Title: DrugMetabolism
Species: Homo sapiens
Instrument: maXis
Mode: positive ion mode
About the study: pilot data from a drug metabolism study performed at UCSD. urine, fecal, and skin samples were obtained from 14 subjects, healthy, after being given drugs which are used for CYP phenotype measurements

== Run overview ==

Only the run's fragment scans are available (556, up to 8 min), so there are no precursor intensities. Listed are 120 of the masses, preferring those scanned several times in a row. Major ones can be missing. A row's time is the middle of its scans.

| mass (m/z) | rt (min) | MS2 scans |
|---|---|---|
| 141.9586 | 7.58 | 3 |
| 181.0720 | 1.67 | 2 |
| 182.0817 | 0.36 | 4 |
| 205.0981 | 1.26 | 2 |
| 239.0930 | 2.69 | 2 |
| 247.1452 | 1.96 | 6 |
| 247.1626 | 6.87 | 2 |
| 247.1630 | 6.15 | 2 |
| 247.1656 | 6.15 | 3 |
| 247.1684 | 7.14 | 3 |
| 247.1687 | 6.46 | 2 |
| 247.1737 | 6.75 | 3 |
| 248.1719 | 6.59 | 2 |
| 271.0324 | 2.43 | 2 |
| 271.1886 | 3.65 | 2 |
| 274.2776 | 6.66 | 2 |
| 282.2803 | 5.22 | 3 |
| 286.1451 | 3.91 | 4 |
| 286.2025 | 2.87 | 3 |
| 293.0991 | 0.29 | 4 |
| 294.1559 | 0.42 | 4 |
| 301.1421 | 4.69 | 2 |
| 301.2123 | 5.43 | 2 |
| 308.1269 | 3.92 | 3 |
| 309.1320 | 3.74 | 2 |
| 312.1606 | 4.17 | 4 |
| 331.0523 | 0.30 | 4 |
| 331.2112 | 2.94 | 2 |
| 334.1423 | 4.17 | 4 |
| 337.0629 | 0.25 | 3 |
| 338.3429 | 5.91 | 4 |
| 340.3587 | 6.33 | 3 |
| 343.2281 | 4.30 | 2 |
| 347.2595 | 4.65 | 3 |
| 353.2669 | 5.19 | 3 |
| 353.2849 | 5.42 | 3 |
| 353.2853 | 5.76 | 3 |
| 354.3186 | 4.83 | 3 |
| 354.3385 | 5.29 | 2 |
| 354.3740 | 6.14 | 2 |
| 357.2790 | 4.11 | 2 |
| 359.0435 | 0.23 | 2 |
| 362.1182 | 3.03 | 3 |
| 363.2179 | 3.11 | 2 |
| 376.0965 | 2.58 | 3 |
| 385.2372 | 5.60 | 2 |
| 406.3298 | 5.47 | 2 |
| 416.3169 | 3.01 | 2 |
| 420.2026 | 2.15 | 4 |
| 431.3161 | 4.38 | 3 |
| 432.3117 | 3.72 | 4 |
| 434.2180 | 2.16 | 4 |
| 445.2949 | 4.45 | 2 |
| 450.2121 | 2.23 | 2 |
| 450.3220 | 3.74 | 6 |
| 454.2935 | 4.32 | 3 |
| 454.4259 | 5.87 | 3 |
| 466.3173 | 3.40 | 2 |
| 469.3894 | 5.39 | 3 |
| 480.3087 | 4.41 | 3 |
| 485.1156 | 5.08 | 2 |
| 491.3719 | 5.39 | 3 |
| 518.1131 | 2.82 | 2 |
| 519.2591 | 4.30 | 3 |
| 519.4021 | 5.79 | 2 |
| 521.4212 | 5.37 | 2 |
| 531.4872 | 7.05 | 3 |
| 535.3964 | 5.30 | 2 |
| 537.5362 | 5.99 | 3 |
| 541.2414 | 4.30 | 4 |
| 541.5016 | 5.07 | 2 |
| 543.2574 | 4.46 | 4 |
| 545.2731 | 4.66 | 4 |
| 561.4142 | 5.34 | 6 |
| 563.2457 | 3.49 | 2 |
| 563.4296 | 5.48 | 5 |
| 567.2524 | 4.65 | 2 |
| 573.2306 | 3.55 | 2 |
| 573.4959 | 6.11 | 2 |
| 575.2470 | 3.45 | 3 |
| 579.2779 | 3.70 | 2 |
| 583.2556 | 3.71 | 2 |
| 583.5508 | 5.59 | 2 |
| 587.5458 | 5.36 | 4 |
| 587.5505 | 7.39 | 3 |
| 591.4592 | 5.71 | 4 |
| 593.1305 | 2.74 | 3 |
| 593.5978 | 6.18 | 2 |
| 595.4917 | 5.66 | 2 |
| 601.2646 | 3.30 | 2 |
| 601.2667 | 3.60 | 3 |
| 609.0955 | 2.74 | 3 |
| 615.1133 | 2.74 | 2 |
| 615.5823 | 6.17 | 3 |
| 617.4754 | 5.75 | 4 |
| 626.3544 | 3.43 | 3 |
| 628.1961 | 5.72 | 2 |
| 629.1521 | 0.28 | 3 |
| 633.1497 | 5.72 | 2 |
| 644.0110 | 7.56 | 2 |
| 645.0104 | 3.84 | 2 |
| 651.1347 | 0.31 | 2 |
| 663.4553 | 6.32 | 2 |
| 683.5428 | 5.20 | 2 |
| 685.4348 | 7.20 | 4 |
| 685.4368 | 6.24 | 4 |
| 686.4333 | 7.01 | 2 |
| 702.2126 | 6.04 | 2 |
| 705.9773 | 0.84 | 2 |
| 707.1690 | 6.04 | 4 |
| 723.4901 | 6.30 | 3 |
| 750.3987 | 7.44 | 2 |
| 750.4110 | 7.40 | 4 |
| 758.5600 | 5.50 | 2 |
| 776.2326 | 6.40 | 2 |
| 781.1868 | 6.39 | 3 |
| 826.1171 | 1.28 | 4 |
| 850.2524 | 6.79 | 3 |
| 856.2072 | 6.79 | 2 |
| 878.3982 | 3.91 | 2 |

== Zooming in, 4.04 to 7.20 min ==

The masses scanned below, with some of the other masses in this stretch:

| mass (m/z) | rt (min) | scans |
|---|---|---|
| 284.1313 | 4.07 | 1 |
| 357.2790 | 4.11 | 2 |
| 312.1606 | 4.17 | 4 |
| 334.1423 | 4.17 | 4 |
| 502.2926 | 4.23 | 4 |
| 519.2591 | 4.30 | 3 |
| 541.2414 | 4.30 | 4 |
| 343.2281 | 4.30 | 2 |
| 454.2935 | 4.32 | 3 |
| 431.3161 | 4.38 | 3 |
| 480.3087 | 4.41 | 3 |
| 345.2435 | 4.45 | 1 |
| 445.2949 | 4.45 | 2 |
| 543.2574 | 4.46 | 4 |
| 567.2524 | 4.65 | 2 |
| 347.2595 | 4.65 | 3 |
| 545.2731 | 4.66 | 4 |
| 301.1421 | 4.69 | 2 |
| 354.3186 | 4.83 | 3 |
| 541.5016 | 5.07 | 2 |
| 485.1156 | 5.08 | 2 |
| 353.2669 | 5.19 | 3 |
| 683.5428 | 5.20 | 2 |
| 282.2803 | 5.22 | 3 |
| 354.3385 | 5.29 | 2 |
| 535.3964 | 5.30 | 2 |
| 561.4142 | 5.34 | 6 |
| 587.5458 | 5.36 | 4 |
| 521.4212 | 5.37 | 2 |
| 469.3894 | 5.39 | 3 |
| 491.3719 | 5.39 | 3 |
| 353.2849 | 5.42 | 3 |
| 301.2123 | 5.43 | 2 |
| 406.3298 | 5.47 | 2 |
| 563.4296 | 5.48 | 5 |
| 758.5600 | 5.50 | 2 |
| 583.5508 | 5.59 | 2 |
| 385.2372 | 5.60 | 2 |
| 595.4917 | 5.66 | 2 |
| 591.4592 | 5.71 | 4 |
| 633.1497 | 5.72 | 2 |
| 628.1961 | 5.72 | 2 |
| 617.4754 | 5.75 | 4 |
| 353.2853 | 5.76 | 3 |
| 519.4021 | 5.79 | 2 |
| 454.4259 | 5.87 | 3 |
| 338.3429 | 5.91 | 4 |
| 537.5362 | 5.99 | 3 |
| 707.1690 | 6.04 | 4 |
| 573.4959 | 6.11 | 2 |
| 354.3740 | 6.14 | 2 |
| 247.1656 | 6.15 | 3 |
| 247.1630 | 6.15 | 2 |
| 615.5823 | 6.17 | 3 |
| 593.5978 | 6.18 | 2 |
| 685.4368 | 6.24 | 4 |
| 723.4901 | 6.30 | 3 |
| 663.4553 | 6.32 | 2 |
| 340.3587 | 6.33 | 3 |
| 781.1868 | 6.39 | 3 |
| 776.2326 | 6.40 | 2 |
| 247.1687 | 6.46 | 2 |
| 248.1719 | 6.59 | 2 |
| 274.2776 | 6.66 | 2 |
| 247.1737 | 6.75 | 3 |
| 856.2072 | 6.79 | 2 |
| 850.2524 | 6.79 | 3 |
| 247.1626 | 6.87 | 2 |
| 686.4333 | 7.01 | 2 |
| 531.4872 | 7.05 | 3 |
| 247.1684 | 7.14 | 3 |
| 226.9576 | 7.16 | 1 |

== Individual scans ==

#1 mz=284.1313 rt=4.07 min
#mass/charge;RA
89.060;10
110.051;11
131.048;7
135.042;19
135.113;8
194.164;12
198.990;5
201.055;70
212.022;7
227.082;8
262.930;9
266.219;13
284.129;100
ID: Ranked ion formulas (unconfirmed): C14H22NO3S+, score 0.27. By mass alone: 89.060 C4H9O2+.

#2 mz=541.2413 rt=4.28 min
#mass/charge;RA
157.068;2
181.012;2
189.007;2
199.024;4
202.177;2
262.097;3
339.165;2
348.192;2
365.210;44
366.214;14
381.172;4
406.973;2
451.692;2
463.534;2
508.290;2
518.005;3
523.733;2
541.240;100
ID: Tentative composition C28H38NaO9+.
Assigned peaks:
  199.024 C8H7O6+
  541.240 C28H38NaO9+ precursor

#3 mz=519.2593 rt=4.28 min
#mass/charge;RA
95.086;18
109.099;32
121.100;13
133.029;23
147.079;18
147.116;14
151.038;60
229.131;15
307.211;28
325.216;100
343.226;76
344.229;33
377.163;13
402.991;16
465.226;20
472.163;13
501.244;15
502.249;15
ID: Tentative composition C28H39O9+.
Assigned peaks:
  95.086 C7H11+
  121.100 C9H13+
  133.029 C8H5O2+
  147.079 C10H11O+
  147.116 C11H15+
  151.038 C8H7O3+
  307.211 C15H31O6+
  325.216 C22H29O2+ (C6H10O7 lost)
  343.226 C22H31O3+ (C6H8O6 lost)
  465.226 C28H33O6+ (3 H2O lost)
  501.244 C28H37O8+ (H2O lost)

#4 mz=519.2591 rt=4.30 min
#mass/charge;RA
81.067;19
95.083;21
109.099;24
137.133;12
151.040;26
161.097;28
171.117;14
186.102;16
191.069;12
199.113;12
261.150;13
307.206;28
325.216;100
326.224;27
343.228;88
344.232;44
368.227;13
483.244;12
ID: Tentative composition C28H39O9+. A better scan would help confirm this.
Assigned peaks:
  109.099 C8H13+
  137.133 C10H17+
  151.040 C8H7O3+
  161.097 C11H13O+
  171.117 C13H15+
  191.069 C11H11O3+
  261.150 C16H21O3+
  307.206 C22H27O+
  325.216 C22H29O2+ (C6H10O7 lost)
  343.228 C22H31O3+ (C6H8O6 lost)

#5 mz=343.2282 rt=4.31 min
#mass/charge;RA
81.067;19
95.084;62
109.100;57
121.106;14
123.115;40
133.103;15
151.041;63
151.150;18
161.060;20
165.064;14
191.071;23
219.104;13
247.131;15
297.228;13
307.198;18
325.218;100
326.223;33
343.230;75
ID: Ranked ion formulas (unconfirmed): C19H35O3S+, score 0.24. Losses from the precursor: H2O to 325.218.

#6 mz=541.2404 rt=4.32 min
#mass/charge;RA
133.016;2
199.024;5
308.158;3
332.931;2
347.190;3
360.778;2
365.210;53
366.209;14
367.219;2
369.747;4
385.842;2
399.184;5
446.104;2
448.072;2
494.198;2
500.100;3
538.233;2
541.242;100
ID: Tentative composition C28H38NaO9+. This ion alone may not settle the call.
Assigned peaks:
  199.024 C8H7O6+
  541.242 C28H38NaO9+ precursor

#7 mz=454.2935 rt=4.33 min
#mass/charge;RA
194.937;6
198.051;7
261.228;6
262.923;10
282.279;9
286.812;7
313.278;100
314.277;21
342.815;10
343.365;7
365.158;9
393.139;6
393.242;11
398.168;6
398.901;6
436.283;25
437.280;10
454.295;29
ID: Composition C21H45NO7P+; not identified further. A better scan would help confirm this. Much of the strong signal is not assigned to this ion.

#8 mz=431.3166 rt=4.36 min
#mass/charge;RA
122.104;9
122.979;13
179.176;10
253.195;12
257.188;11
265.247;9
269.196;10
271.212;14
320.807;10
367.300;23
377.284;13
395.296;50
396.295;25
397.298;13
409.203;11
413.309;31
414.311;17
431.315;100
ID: Tentative composition C27H43O4+.

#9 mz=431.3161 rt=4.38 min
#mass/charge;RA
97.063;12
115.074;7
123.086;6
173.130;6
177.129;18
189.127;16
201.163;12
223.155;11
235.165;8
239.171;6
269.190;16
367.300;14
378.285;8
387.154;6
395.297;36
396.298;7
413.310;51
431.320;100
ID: Losses from the precursor: CH2O2 + H2O to 367.300.

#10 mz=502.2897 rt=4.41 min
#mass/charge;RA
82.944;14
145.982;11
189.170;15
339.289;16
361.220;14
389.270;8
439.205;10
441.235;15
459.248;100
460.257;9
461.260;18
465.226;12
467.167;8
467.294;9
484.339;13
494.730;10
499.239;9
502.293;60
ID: A weak lead: LPE 18:1, C23H46NO7P, [M+Na]+.
Assigned peaks:
  441.235 C21H39NaO6P+ (C2H7NO lost)
  459.248 C21H41NaO7P+ (C2H5N lost)
  502.293 C23H46NNaO7P+ precursor

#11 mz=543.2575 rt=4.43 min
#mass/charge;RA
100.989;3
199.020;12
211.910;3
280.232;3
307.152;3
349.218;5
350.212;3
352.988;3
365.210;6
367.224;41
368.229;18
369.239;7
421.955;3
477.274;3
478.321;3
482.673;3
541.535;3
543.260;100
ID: Tentative composition C28H40NaO9+.
Assigned peaks:
  199.020 C6H8NaO6+
  543.260 C28H40NaO9+ precursor

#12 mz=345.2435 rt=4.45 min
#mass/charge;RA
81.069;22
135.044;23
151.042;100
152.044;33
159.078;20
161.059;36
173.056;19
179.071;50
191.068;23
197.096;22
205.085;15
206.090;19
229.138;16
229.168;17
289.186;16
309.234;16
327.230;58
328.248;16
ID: Ion C22H33O3+, likely [M+H]+ of C22H32O3; structure open.

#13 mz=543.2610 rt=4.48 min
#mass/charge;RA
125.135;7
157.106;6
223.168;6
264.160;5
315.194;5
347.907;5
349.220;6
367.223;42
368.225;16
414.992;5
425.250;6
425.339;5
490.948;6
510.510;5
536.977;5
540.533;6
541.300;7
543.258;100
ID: Tentative composition C28H40NaO9+. A better scan would help confirm this.

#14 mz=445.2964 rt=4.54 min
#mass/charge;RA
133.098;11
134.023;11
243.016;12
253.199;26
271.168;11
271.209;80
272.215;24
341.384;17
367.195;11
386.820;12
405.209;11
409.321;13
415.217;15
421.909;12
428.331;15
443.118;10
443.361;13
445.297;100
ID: Composition C27H41O5+; not identified further. A better scan would help confirm this. Much of the strong signal is not assigned to this ion.

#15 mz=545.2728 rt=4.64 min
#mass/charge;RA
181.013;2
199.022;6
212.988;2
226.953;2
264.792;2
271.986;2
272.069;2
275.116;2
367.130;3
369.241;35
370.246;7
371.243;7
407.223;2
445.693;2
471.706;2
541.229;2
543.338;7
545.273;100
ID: Ion C28H42NaO9+, likely [M+Na]+ of C28H42O9; structure open. A better scan would help confirm this.
Assigned peaks:
  181.013 C8H5O5+
  545.273 C28H42NaO9+ precursor

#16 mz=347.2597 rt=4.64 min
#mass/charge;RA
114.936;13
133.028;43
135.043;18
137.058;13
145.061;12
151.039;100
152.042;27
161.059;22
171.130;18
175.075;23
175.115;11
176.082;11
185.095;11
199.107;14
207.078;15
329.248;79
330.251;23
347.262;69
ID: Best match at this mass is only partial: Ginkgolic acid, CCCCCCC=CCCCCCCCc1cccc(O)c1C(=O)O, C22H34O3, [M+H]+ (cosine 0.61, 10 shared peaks). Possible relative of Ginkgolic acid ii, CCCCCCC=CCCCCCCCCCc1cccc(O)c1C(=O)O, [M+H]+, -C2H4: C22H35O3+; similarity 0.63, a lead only. Ranked ion formulas (unconfirmed): C22H35O3+, score 0.86. Under C22H35O3+: peaks explained: 329.248 C22H33O2+, 185.095 C13H13O+, 175.075 C11H11O2+, 161.059 C10H9O2+, 151.039 C8H7O3+, 137.058 C8H9O2+, 135.043 C8H7O2+, 133.028 C8H5O2+. Losses from the precursor: H2O to 329.248.

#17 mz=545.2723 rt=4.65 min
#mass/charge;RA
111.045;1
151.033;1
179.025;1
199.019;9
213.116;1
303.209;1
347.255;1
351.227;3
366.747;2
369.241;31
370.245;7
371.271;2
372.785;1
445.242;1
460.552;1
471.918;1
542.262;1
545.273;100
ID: Ion C28H42NaO9+, likely [M+Na]+ of C28H42O9; structure open.
Assigned peaks:
  199.019 C6H8NaO6+
  545.273 C28H42NaO9+ precursor

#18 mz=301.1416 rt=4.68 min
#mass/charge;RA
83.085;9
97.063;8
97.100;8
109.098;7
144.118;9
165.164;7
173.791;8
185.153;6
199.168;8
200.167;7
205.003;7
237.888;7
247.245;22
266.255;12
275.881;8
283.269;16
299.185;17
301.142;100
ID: Tentative composition C16H22NaO4+. A better scan would help confirm this.

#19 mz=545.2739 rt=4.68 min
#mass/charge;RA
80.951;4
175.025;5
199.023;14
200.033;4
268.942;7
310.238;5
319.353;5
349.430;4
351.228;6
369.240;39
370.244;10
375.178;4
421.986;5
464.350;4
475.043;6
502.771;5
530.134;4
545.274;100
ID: Ion C28H42NaO9+, likely [M+Na]+ of C28H42O9; structure open. A better scan would help confirm this.
Assigned peaks:
  175.025 C6H7O6+
  199.023 C8H7O6+
  545.274 C28H42NaO9+ precursor

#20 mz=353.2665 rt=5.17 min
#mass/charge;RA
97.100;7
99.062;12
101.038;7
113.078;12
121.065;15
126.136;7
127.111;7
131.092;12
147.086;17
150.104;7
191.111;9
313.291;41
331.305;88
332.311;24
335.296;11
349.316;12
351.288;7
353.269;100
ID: Tentative composition C19H38NaO4+. This ion alone may not settle the call. Much of the strong signal is not assigned to this ion.

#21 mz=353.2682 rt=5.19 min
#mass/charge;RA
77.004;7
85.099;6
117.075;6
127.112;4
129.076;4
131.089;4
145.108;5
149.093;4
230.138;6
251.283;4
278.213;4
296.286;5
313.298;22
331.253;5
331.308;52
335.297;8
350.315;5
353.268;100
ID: Tentative composition C19H38NaO4+. This ion alone may not settle the call.

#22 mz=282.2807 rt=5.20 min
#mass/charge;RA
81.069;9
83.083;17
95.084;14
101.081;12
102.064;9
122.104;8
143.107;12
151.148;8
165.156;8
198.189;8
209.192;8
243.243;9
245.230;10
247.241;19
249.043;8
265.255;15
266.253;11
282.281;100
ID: Tentative composition C18H36NO+.

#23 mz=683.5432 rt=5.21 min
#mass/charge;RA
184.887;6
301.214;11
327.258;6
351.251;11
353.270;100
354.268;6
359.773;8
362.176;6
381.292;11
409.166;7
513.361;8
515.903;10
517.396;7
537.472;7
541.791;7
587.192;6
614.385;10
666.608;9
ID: Composition C38H76NaO8+; not identified further. A better scan would help confirm this.
Assigned peaks:
  353.270 C21H37O4+
  381.292 C21H42NaO4+

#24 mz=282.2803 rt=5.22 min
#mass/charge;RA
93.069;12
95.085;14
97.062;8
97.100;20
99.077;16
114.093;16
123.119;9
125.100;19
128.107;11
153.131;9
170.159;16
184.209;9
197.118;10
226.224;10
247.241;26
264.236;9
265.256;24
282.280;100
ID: Likely the lipid FA 18:1 amide (C18H35NO, [M+H]+).

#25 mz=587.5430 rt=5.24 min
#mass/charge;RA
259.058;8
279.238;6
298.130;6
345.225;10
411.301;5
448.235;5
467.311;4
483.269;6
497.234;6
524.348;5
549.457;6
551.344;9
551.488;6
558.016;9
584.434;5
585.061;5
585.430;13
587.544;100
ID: Tentative composition C36H72N2NaO2+. This ion alone may not settle the call.

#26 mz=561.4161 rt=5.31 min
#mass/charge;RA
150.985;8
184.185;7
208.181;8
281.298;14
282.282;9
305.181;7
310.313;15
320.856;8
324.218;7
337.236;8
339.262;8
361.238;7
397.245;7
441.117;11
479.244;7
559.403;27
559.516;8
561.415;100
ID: Tentative composition C32H58NaO6+. A better scan would help confirm this.

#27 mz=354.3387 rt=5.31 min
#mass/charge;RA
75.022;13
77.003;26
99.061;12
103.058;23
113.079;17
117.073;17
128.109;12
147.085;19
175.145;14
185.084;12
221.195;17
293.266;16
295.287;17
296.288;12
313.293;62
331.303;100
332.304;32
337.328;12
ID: Composition C22H44NO2+; not identified further. A better scan would help confirm this. Much of the strong signal is not assigned to this ion.

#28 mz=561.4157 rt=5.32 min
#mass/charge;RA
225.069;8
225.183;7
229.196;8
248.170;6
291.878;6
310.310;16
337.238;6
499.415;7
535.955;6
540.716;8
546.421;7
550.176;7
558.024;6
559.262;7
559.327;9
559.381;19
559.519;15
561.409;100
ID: Tentative composition C34H57O6+. A better scan would help confirm this.

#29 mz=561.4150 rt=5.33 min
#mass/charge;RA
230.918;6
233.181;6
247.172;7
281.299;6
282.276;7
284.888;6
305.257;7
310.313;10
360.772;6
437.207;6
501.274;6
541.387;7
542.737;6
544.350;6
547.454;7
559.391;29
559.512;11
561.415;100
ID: Tentative composition C32H58NaO6+. A better scan would help confirm this.

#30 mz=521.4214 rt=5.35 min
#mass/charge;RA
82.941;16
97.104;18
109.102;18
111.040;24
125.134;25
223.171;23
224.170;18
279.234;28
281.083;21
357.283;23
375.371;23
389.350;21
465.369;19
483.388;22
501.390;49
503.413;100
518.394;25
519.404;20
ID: Tentative composition C32H57O5+. A better scan would help confirm this.

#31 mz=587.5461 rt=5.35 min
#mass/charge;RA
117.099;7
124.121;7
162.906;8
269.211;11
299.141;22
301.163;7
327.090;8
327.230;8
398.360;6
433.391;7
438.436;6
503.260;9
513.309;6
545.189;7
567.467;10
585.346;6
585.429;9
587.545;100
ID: Tentative composition C36H72N2NaO2+. This ion alone may not settle the call.

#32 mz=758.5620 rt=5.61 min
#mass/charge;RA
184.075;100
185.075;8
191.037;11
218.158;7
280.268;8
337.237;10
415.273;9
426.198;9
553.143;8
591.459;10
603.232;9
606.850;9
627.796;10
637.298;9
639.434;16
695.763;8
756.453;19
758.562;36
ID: Likely the lipid PC 34:2 (C42H80NO8P, [M+H]+). A better scan would help confirm this.
Assigned peaks:
  184.075 C12H10NO+
  337.237 C20H33O4+
  758.562 C42H81NO8P+ precursor

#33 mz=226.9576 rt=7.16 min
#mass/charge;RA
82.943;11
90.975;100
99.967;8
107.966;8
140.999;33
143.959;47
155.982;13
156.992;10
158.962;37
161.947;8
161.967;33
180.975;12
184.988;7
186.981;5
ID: Likely inorganic or metal-containing ion.

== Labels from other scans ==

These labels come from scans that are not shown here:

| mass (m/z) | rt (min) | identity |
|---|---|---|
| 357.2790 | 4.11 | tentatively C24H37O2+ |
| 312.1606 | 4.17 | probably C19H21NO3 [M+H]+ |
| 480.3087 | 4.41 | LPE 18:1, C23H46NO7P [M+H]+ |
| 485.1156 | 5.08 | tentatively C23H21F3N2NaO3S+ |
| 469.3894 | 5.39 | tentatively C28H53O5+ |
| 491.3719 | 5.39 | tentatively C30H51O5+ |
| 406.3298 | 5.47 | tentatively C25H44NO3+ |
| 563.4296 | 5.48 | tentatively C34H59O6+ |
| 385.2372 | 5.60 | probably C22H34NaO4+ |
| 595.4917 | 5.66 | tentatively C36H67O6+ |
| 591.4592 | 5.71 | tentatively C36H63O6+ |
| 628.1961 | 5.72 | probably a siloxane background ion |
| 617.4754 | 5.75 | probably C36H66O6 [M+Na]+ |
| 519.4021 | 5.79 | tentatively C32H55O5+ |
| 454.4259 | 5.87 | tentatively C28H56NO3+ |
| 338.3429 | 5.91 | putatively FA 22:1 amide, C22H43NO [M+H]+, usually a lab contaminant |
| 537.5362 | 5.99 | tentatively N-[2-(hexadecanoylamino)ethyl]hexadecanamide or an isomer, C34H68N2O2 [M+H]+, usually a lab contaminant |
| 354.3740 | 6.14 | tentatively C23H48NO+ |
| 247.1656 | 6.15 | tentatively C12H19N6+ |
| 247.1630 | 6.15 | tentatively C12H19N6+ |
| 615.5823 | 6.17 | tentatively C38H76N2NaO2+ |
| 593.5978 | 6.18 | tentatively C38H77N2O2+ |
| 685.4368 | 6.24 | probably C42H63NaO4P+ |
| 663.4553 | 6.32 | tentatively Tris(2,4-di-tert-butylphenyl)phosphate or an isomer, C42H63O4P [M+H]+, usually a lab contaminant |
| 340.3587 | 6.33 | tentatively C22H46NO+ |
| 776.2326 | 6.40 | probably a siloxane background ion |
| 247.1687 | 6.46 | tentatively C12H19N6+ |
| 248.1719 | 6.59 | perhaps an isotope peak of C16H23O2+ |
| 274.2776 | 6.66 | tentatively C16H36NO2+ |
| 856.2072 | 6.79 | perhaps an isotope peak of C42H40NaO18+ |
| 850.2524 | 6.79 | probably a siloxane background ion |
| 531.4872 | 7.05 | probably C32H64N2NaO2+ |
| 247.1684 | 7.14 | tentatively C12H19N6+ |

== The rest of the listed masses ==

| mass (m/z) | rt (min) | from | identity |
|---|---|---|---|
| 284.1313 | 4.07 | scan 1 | no label |
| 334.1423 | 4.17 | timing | probably [M+Na]+ of the molecule that gives 312.1606 (C19H21NO3) |
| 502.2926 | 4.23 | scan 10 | tentatively LPE 18:1, C23H46NO7P [M+Na]+ |
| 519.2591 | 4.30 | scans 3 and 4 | tentatively C28H39O9+ |
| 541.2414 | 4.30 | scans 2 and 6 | tentatively C28H38NaO9+ |
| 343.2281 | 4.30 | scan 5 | no label |
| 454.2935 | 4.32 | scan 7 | probably C21H45NO7P+ (the spectrum may be mixed) |
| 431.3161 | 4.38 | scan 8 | tentatively C27H43O4+ |
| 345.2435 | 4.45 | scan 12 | probably C22H32O3 [M+H]+ |
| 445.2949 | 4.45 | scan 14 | probably C27H41O5+ (the spectrum may be mixed) |
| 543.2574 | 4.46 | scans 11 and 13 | tentatively C28H40NaO9+ |
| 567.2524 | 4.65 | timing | probably [M+2Na-H]+ of the molecule that gives 545.2731 (C28H42O9) |
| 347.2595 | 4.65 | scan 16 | no label |
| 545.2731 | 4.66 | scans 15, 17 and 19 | probably C28H42O9 [M+Na]+ |
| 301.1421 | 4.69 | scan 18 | tentatively C16H22NaO4+ |
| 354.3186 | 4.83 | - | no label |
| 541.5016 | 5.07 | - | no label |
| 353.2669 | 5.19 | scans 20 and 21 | tentatively C19H38NaO4+ (the spectrum may be mixed) |
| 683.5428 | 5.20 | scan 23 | probably C38H76NaO8+ |
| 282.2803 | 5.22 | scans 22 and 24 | likely FA 18:1 amide, C18H35NO [M+H]+, usually a lab contaminant |
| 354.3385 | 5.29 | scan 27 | probably C22H44NO2+ (the spectrum may be mixed) |
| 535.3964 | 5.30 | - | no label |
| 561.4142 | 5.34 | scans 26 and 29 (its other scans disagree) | tentatively C32H58NaO6+ |
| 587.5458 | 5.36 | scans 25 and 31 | tentatively C36H72N2NaO2+ |
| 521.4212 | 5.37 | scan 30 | tentatively C32H57O5+ |
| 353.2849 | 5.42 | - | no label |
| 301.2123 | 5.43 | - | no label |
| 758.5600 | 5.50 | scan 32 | likely PC 34:2, C42H80NO8P [M+H]+ |
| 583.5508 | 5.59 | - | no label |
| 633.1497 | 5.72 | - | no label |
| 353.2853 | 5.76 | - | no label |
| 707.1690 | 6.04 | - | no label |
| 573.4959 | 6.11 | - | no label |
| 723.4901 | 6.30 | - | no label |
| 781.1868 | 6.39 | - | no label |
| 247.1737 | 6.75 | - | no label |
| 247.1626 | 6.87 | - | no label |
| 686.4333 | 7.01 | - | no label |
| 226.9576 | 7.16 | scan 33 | probably an inorganic or metal-containing ion |

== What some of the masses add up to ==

- At 4.17 min, 2 masses probably come from one molecule, C19H21NO3: 312.1606 [M+H]+ and 334.1423 [M+Na]+.
- At 4.66 min, 2 masses probably come from one molecule, C28H42O9: 545.2731 [M+Na]+ and 567.2524 [M+2Na-H]+.